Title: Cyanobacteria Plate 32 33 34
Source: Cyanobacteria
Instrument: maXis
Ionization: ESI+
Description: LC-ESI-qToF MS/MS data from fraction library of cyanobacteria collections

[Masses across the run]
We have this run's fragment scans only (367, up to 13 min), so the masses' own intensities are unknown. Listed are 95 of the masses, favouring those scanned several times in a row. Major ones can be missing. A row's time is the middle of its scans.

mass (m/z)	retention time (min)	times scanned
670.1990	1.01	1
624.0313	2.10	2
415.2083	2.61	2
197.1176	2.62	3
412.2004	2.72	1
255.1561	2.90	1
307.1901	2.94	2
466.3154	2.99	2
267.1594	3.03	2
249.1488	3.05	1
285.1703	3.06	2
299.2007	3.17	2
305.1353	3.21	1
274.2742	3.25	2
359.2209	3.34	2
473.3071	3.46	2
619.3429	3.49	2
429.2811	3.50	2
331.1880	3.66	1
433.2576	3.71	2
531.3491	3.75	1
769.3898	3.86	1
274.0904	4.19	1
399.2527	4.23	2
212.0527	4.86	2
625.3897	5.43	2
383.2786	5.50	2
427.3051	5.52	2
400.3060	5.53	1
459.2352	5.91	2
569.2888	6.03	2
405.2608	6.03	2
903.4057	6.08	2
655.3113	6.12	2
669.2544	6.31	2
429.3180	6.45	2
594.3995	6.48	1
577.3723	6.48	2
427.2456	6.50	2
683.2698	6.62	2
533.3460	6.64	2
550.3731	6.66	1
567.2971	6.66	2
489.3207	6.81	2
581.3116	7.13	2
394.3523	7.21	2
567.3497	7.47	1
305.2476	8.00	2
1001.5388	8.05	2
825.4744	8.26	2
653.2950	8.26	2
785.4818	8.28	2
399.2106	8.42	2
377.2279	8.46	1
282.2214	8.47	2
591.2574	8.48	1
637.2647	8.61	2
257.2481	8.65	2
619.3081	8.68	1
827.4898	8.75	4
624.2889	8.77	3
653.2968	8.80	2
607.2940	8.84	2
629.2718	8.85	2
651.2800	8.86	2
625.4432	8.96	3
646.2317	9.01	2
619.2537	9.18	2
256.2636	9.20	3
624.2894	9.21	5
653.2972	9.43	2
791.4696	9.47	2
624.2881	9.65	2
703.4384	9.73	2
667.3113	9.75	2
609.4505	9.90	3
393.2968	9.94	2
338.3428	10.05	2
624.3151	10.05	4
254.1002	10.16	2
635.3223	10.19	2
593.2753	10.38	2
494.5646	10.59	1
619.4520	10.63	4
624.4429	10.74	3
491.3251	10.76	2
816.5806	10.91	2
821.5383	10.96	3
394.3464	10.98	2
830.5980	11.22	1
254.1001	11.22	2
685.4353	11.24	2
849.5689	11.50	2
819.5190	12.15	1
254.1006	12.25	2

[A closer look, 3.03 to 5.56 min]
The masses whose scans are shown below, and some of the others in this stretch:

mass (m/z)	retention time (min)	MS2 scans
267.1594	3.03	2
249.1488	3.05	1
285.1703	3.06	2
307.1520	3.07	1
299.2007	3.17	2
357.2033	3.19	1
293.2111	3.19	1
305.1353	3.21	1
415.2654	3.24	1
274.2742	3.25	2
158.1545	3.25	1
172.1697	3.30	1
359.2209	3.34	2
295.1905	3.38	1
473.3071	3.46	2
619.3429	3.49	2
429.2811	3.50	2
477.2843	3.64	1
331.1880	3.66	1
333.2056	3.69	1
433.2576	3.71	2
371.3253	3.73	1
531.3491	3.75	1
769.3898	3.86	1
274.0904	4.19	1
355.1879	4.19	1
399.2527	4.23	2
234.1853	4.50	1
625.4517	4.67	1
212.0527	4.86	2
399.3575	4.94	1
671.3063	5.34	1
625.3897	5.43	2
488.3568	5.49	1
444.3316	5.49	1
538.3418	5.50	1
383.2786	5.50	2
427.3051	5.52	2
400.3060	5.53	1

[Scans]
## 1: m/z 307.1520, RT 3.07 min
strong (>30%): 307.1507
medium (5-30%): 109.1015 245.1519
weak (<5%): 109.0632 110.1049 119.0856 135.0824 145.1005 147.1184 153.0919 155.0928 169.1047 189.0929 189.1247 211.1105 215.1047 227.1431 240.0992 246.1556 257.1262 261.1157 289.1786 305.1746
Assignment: C15H24NaO5+; most likely C15H24O5 as [M+Na]+. No structure assigned.
Peak assignments:
  109.0632 C5H10NaO+ (C10H14O4 lost)
  109.1015 C8H13+ (C7H11NaO5 lost)
  119.0856 C9H11+ (C6H13NaO5 lost)
  145.1005 C11H13+
  153.0919 C9H13O2+ (C6H11NaO3 lost)
  189.1247 C11H18NaO+ (C4H6O4 lost)
  215.1047 C12H16NaO2+ (C3H8O3 lost)
  245.1519 C14H22NaO2+ (CH2O3 lost)
  307.1507 precursor
Structure candidates for C15H24O5 [M+Na]+, most likely first:
  Dihydroartemisinin, CC1CCC2C(C)C(O)OC3OC4(C)CCC1C32OO4 (0.18)
  Acaciicolide C, CC1(C)CCC(=O)C2(C)OC3(O)CC12CCC3(O)CO (0.03)
  something else (0.79)

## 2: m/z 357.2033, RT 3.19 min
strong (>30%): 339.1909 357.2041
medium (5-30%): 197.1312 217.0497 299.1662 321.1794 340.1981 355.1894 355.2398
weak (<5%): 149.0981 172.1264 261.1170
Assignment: Neutral losses: H2O to 339.1909. Formula candidates: C17H29N2O6+, score 0.35.

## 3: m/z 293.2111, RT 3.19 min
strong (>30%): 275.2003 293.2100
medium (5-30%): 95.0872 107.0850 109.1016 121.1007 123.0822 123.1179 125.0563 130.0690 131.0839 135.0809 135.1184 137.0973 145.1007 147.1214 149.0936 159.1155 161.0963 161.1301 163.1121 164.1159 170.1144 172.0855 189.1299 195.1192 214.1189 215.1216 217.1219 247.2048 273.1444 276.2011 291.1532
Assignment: C18H29O3+; most likely C18H28O3 as [M+H]+. No structure assigned.
Peak assignments:
  107.0850 C8H11+ (C10H18O3 lost)
  109.1016 C8H13+ (C10H16O3 lost)
  121.1007 C9H13+ (C9H16O3 lost)
  123.1179 C9H15+ (C9H14O3 lost)
  135.0809 C9H11O+ (C9H18O2 lost)
  145.1007 C11H13+ (C7H16O3 lost)
  161.0963 C11H13O+ (C7H16O2 lost)
  163.1121 C11H15O+ (C7H14O2 lost)
  247.2048 C17H27O+ (CH2O2 lost)
  275.2003 C18H27O2+ (H2O lost)
  293.2100 precursor

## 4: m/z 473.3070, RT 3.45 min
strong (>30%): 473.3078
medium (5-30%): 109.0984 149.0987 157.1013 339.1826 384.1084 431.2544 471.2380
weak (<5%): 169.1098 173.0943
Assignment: Ion formula probably C23H46NaO8+. This ion alone may not settle the call.

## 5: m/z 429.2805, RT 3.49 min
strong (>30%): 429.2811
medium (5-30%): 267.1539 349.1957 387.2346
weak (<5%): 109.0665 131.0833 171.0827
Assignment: Ion formula probably C21H42NaO7+. This ion alone may not settle the call.

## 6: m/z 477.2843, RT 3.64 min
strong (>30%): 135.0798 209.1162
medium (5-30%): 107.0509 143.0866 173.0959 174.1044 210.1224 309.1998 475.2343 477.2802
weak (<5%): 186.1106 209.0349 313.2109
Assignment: [M+H]+ of C27H40O7, probably CCCCOCCOCC(O)COc1ccc(C(C)(C)c2ccc(OCC(O)CO)cc2)cc1. Class: Benzene and substituted derivatives.
Peak assignments:
  135.0798 C9H11O+
  173.0959 C12H13O+
  209.1162 C12H17O3+ (piece *C(C)(C)c1ccc(OCC(O)CO)cc1)
  477.2802 precursor
Structure candidates for C27H40O7 [M+H]+, most likely first:
  CCCCOCCOCC(O)COc1ccc(C(C)(C)c2ccc(OCC(O)CO)cc2)cc1 (0.72)
  something else (0.28)

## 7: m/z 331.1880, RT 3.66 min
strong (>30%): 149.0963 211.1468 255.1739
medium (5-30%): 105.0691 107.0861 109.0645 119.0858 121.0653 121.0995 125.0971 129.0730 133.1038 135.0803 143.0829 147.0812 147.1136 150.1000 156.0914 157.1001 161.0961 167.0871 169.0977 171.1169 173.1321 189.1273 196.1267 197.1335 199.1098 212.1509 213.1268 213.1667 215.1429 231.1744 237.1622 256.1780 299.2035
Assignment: Ion formula probably C20H27O4+. A better scan would help confirm this.
Peak assignments:
  105.0691 C8H9+
  107.0861 C8H11+
  109.0645 C7H9O+
  119.0858 C9H11+
  121.0653 C8H9O+
  125.0971 C8H13O+
  135.0803 C9H11O+ (C11H16O3 lost)
  147.0812 C10H11O+ (C10H16O3 lost)
  149.0963 C10H13O+ (C10H14O3 lost)
  157.1001 C12H13+ (C8H14O4 lost)
  161.0961 C11H13O+ (C9H14O3 lost)
  171.1169 C13H15+ (C7H12O4 lost)
  173.1321 C13H17+ (C7H10O4 lost)
  189.1273 C13H17O+ (C7H10O3 lost)
  197.1335 C15H17+ (C5H10O4 lost)
  211.1468 C16H19+ (C4H8O4 lost)
  213.1268 C15H17O+ (C5H10O3 lost)
  215.1429 C15H19O+ (C5H8O3 lost)
  231.1744 C16H23O+ (C4H4O3 lost)
  237.1622 C18H21+ (C2H6O4 lost)
  255.1739 C18H23O+ (C2H4O3 lost)

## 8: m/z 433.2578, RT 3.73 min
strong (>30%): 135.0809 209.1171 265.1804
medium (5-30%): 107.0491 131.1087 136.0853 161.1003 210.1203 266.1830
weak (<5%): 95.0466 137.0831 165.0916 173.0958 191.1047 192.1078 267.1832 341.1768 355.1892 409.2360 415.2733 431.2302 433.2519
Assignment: [M+H]+ of C25H36O6; best candidate, uncertain: CCCCOCC(O)COc1ccc(C(C)(C)c2ccc(OCC(O)CO)cc2)cc1. Class: Benzene and substituted derivatives.
Peak assignments:
  107.0491 C7H7O+
  135.0809 C9H11O+
  209.1171 C12H17O3+
  265.1804 C16H25O3+ (C9H12O3 lost)
Structure candidates for C25H36O6 [M+H]+, most likely first:
  CCCCOCC(O)COc1ccc(C(C)(C)c2ccc(OCC(O)CO)cc2)cc1 (0.51)
  CC(C)COCC(O)COc1ccc(C(C)(C)c2ccc(OCC(O)CO)cc2)cc1 (in silico) (0.03)
  something else (0.46)

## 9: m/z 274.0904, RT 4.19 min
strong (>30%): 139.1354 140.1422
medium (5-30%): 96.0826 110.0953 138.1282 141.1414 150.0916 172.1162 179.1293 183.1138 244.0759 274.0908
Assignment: Unknown.

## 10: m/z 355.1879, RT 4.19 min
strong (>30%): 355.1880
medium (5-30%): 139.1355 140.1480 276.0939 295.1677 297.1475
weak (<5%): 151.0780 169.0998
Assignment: The ion is C20H28NaO4+.

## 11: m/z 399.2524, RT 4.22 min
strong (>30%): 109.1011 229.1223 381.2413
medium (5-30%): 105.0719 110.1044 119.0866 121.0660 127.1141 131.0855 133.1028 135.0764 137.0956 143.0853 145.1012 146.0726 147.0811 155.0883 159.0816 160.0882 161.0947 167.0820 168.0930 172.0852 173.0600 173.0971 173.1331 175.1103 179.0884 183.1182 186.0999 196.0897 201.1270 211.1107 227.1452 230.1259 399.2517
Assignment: C25H35O4+; most likely C25H34O4 as [M+H]+. No structure assigned. Class: Prenol lipids.
Peak assignments:
  109.1011 C8H13+
  131.0855 C10H11+
  137.0956 C9H13O+
  143.0853 C11H11+
  145.1012 C11H13+
  146.0726 C10H10O+•
  147.0811 C10H11O+
  173.0600 C11H9O2+
  173.0971 C12H13O+
  173.1331 C13H17+
  201.1270 C14H17O+ (C11H18O3 lost)
  211.1107 C15H15O+ (C10H20O3 lost)
  229.1223 C15H17O2+ (C10H18O2 lost)
  381.2413 C25H33O3+ (H2O lost)
  399.2517 precursor
Structure candidates for C25H34O4 [M+H]+, most likely first:
  Apo-12a(2)-fucoxanthinal, CC(C=O)=CC=CC=C(C)C=CC=C(C)C(=O)CC12OC1(C)CC(O)CC2(C)C (0.23)
  CC(C=O)=CC=CC=C(C)C=CC=C(C)C(O)=CC(=O)C1(C)CC(O)CC1(C)C (0.18)
  something else (0.59)

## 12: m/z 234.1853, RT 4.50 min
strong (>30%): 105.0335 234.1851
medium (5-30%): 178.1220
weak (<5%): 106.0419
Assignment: [M+H]+ of C15H23NO; best candidate, uncertain: N,N-dibutylbenzamide, CCCCN(CCCC)C(=O)c1ccccc1. Class: Benzene and substituted derivatives.
Peak assignments:
  105.0335 C7H5O+ (C8H19N lost)
  106.0419 C7H6O+•
  178.1220 C11H16NO+ (C4H8 lost)
  234.1851 precursor
Structure candidates for C15H23NO [M+H]+, most likely first:
  N,N-dibutylbenzamide, CCCCN(CCCC)C(=O)c1ccccc1 (0.50)
  something else (0.50)

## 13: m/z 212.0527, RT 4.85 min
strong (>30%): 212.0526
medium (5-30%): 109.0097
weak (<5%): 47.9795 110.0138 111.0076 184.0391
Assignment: The ion is C13H10NS+. A better scan would help confirm this.
Peak assignments:
  109.0097 C6H5S+ (C7H5N lost)
  212.0526 precursor

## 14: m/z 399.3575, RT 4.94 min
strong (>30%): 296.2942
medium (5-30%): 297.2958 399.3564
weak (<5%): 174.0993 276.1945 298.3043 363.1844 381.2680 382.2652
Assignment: Likely pendecamaine, CCCCCCCCCCCCCCCC(=O)NCCC[N+](C)(C)CC(=O)[O-] or a close isomer (C23H46N2O3, [M+H]+). Class: Carboxylic acids and derivatives.
Peak assignments:
  296.2942 C19H38NO+ (C4H9NO2 lost)
  399.3564 precursor

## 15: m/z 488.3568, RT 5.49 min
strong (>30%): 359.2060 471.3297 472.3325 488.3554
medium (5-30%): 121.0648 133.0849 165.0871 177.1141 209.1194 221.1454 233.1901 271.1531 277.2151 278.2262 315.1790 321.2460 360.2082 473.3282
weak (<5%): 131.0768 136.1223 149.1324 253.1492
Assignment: [M+NH4]+ of C26H46O7, probably CC(C)(C)CC(C)(C)c1ccc(OCCOCCOCCOCCOCCOCCO)cc1. Class: Benzene and substituted derivatives.
Peak assignments:
  121.0648 C8H9O+
  149.1324 C11H17+
  233.1901 C16H25O+ (piece *CCOc1ccc(C(C)(C)CC(C)(C)C)cc1)
  271.1531 C14H23O5+
  315.1790 C16H27O6+ (C10H23NO lost)
  359.2060 C18H31O7+ (piece *c1ccc(OCCOCCOCCOCCOCCOCCO)cc1)
  471.3297 C26H47O7+ (NH3 lost)
  488.3554 precursor
Structure candidates for C26H46O7 [M+NH4]+, most likely first:
  CC(C)(C)CC(C)(C)c1ccc(OCCOCCOCCOCCOCCOCCO)cc1 (0.75)
  something else (0.25)

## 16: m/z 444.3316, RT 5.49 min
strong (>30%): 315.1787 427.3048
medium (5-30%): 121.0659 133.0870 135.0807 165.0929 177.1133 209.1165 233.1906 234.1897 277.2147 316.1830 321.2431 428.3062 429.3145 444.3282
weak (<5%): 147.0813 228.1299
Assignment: Ion formula probably C24H46NO6+. A better scan would help confirm this.
Peak assignments:
  135.0807 C9H11O+
  147.0813 C10H11O+
  209.1165 C12H17O3+
  233.1906 C16H25O+
  315.1787 C16H27O6+ (C8H19N lost)
  427.3048 C24H43O6+ (NH3 lost)
  444.3282 precursor

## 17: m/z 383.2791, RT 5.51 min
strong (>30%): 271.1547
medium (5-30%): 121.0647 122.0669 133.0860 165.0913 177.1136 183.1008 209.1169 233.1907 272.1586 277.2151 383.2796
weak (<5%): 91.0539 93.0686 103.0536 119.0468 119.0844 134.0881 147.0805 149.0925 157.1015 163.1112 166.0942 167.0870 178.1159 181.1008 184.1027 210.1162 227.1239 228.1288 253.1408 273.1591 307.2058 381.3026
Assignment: [M+H]+ of C22H38O5; best candidate, uncertain: Triton X-45(n=4), CC(C)(C)CC(C)(C)c1ccc(OCCOCCOCCOCCO)cc1. Class: Benzene and substituted derivatives.
Peak assignments:
  121.0647 C8H9O+
  165.0913 C10H13O2+
  183.1008 C10H15O3+
  209.1169 C12H17O3+ (C10H22O2 lost)
  233.1907 C16H25O+ (C6H14O4 lost)
  271.1547 C14H23O5+ (C8H16 lost)
  277.2151 C18H29O2+ (C4H10O3 lost)
  383.2796 precursor
Structure candidates for C22H38O5 [M+H]+, most likely first:
  Triton X-45(n=4), CC(C)(C)CC(C)(C)c1ccc(OCCOCCOCCOCCO)cc1 (0.69)
  CCCCCC(C)(C)c1ccc(OCCOCCOCCOCCO)cc1 (0.04)
  something else (0.27)

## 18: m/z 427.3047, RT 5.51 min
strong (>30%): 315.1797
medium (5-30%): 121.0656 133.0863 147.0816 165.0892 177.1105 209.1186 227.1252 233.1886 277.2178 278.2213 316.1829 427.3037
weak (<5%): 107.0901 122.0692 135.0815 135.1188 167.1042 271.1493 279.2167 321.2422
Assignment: [M+H]+ of C24H42O6; best candidate, uncertain: CC(C)(C)CC(C)(C)c1ccc(OCCOCCOCCOCCOCCO)cc1. Class: Benzene and substituted derivatives. A better scan would help confirm this.
Peak assignments:
  121.0656 C8H9O+
  233.1886 C16H25O+ (C8H18O5 lost)
  277.2178 C18H29O2+ (C6H14O4 lost)
  315.1797 C16H27O6+ (C8H16 lost)
  427.3037 precursor
Structure candidates for C24H42O6 [M+H]+, most likely first:
  CC(C)(C)CC(C)(C)c1ccc(OCCOCCOCCOCCOCCO)cc1 (0.55)
  CCCCCC(C)(C)c1ccc(OCCOCCOCCOCCOCCO)cc1 (0.03)
  something else (0.42)

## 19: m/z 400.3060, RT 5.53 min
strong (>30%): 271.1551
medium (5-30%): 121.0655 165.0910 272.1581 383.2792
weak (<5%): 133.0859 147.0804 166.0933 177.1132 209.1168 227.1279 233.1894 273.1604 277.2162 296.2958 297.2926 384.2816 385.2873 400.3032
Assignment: Elutes with scan 17, and the two masses fit one molecule, C22H38O5, as [M+H]+ there and [M+NH4]+ here. [M+NH4]+ of C22H38O5; best candidate, uncertain: Triton X-45(n=4), CC(C)(C)CC(C)(C)c1ccc(OCCOCCOCCOCCO)cc1. Class: Benzene and substituted derivatives.
Peak assignments:
  121.0655 C8H9O+
  165.0910 C10H13O2+
  271.1551 C14H23O5+ (C8H19N lost)
  383.2792 C22H39O5+ (NH3 lost)
  400.3032 precursor
Structure candidates for C22H38O5 [M+NH4]+, most likely first:
  Triton X-45(n=4), CC(C)(C)CC(C)(C)c1ccc(OCCOCCOCCOCCO)cc1 (0.68)
  CCCCCC(C)(C)c1ccc(OCCOCCOCCOCCO)cc1 (0.03)
  something else (0.29)

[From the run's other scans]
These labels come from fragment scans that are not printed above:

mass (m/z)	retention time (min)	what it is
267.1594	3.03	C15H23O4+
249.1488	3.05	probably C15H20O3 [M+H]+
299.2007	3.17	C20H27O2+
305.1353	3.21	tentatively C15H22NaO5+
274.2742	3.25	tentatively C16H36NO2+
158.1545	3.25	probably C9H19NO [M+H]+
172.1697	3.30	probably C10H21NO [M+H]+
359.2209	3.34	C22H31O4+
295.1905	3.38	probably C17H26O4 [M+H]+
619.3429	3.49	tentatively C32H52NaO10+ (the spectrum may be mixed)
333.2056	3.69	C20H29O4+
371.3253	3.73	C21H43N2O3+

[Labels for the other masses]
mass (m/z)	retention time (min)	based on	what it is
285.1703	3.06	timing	probably [M+H]+ of the molecule that gives 307.1520 (C15H24O5)
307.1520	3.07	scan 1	probably C15H24O5 [M+Na]+
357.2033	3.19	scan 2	unlabelled
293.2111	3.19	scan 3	probably C18H28O3 [M+H]+
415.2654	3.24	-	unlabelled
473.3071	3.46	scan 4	tentatively C23H46NaO8+
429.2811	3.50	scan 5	tentatively C21H42NaO7+
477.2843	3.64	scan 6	likely CCCCOCCOCC(O)COc1ccc(C(C)(C)c2ccc(OCC(O)CO)cc2)cc1, C27H40O7 [M+H]+, usually a lab contaminant
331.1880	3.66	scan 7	tentatively C20H27O4+
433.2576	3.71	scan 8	tentatively CCCCOCC(O)COc1ccc(C(C)(C)c2ccc(OCC(O)CO)cc2)cc1, C25H36O6 [M+H]+
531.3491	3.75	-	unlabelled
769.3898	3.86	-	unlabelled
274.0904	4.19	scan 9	unlabelled
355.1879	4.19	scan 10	probably C20H28NaO4+
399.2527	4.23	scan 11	probably C25H34O4 [M+H]+
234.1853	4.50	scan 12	tentatively N,N-dibutylbenzamide, C15H23NO [M+H]+, usually a lab contaminant
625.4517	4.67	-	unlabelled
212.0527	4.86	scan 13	probably C13H10NS+
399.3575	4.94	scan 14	likely pendecamaine or an isomer, C23H46N2O3 [M+H]+, usually a lab contaminant
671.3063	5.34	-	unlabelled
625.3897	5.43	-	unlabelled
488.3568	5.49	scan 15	likely CC(C)(C)CC(C)(C)c1ccc(OCCOCCOCCOCCOCCOCCO)cc1, C26H46O7 [M+NH4]+, usually a lab contaminant
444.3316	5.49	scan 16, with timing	probably [M+NH4]+ of the molecule that gives 427.3051 (tentatively CC(C)(C)CC(C)(C)c1ccc(OCCOCCOCCOCCOCCO)cc1), usually a lab contaminant
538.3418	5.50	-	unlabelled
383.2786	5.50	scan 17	tentatively Triton X-45(n=4), C22H38O5 [M+H]+, usually a lab contaminant
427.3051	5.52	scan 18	tentatively CC(C)(C)CC(C)(C)c1ccc(OCCOCCOCCOCCOCCO)cc1, C24H42O6 [M+H]+, usually a lab contaminant
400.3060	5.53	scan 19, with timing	probably [M+NH4]+ of the molecule that gives 383.2786 (tentatively Triton X-45(n=4)), usually a lab contaminant

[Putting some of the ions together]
- At 3.07 min, 2 masses probably come from one molecule, C15H24O5: 307.1520 [M+Na]+ and 285.1703 [M+H]+.
- At 5.50 min, 2 masses probably come from one molecule, tentatively Triton X-45(n=4) (C22H38O5), usually a lab contaminant: 383.2786 [M+H]+ and 400.3060 [M+NH4]+.
- At 5.52 min, 2 masses probably come from one molecule, tentatively CC(C)(C)CC(C)(C)c1ccc(OCCOCCOCCOCCOCCO)cc1 (C24H42O6), usually a lab contaminant: 427.3051 [M+H]+ and 444.3316 [M+NH4]+.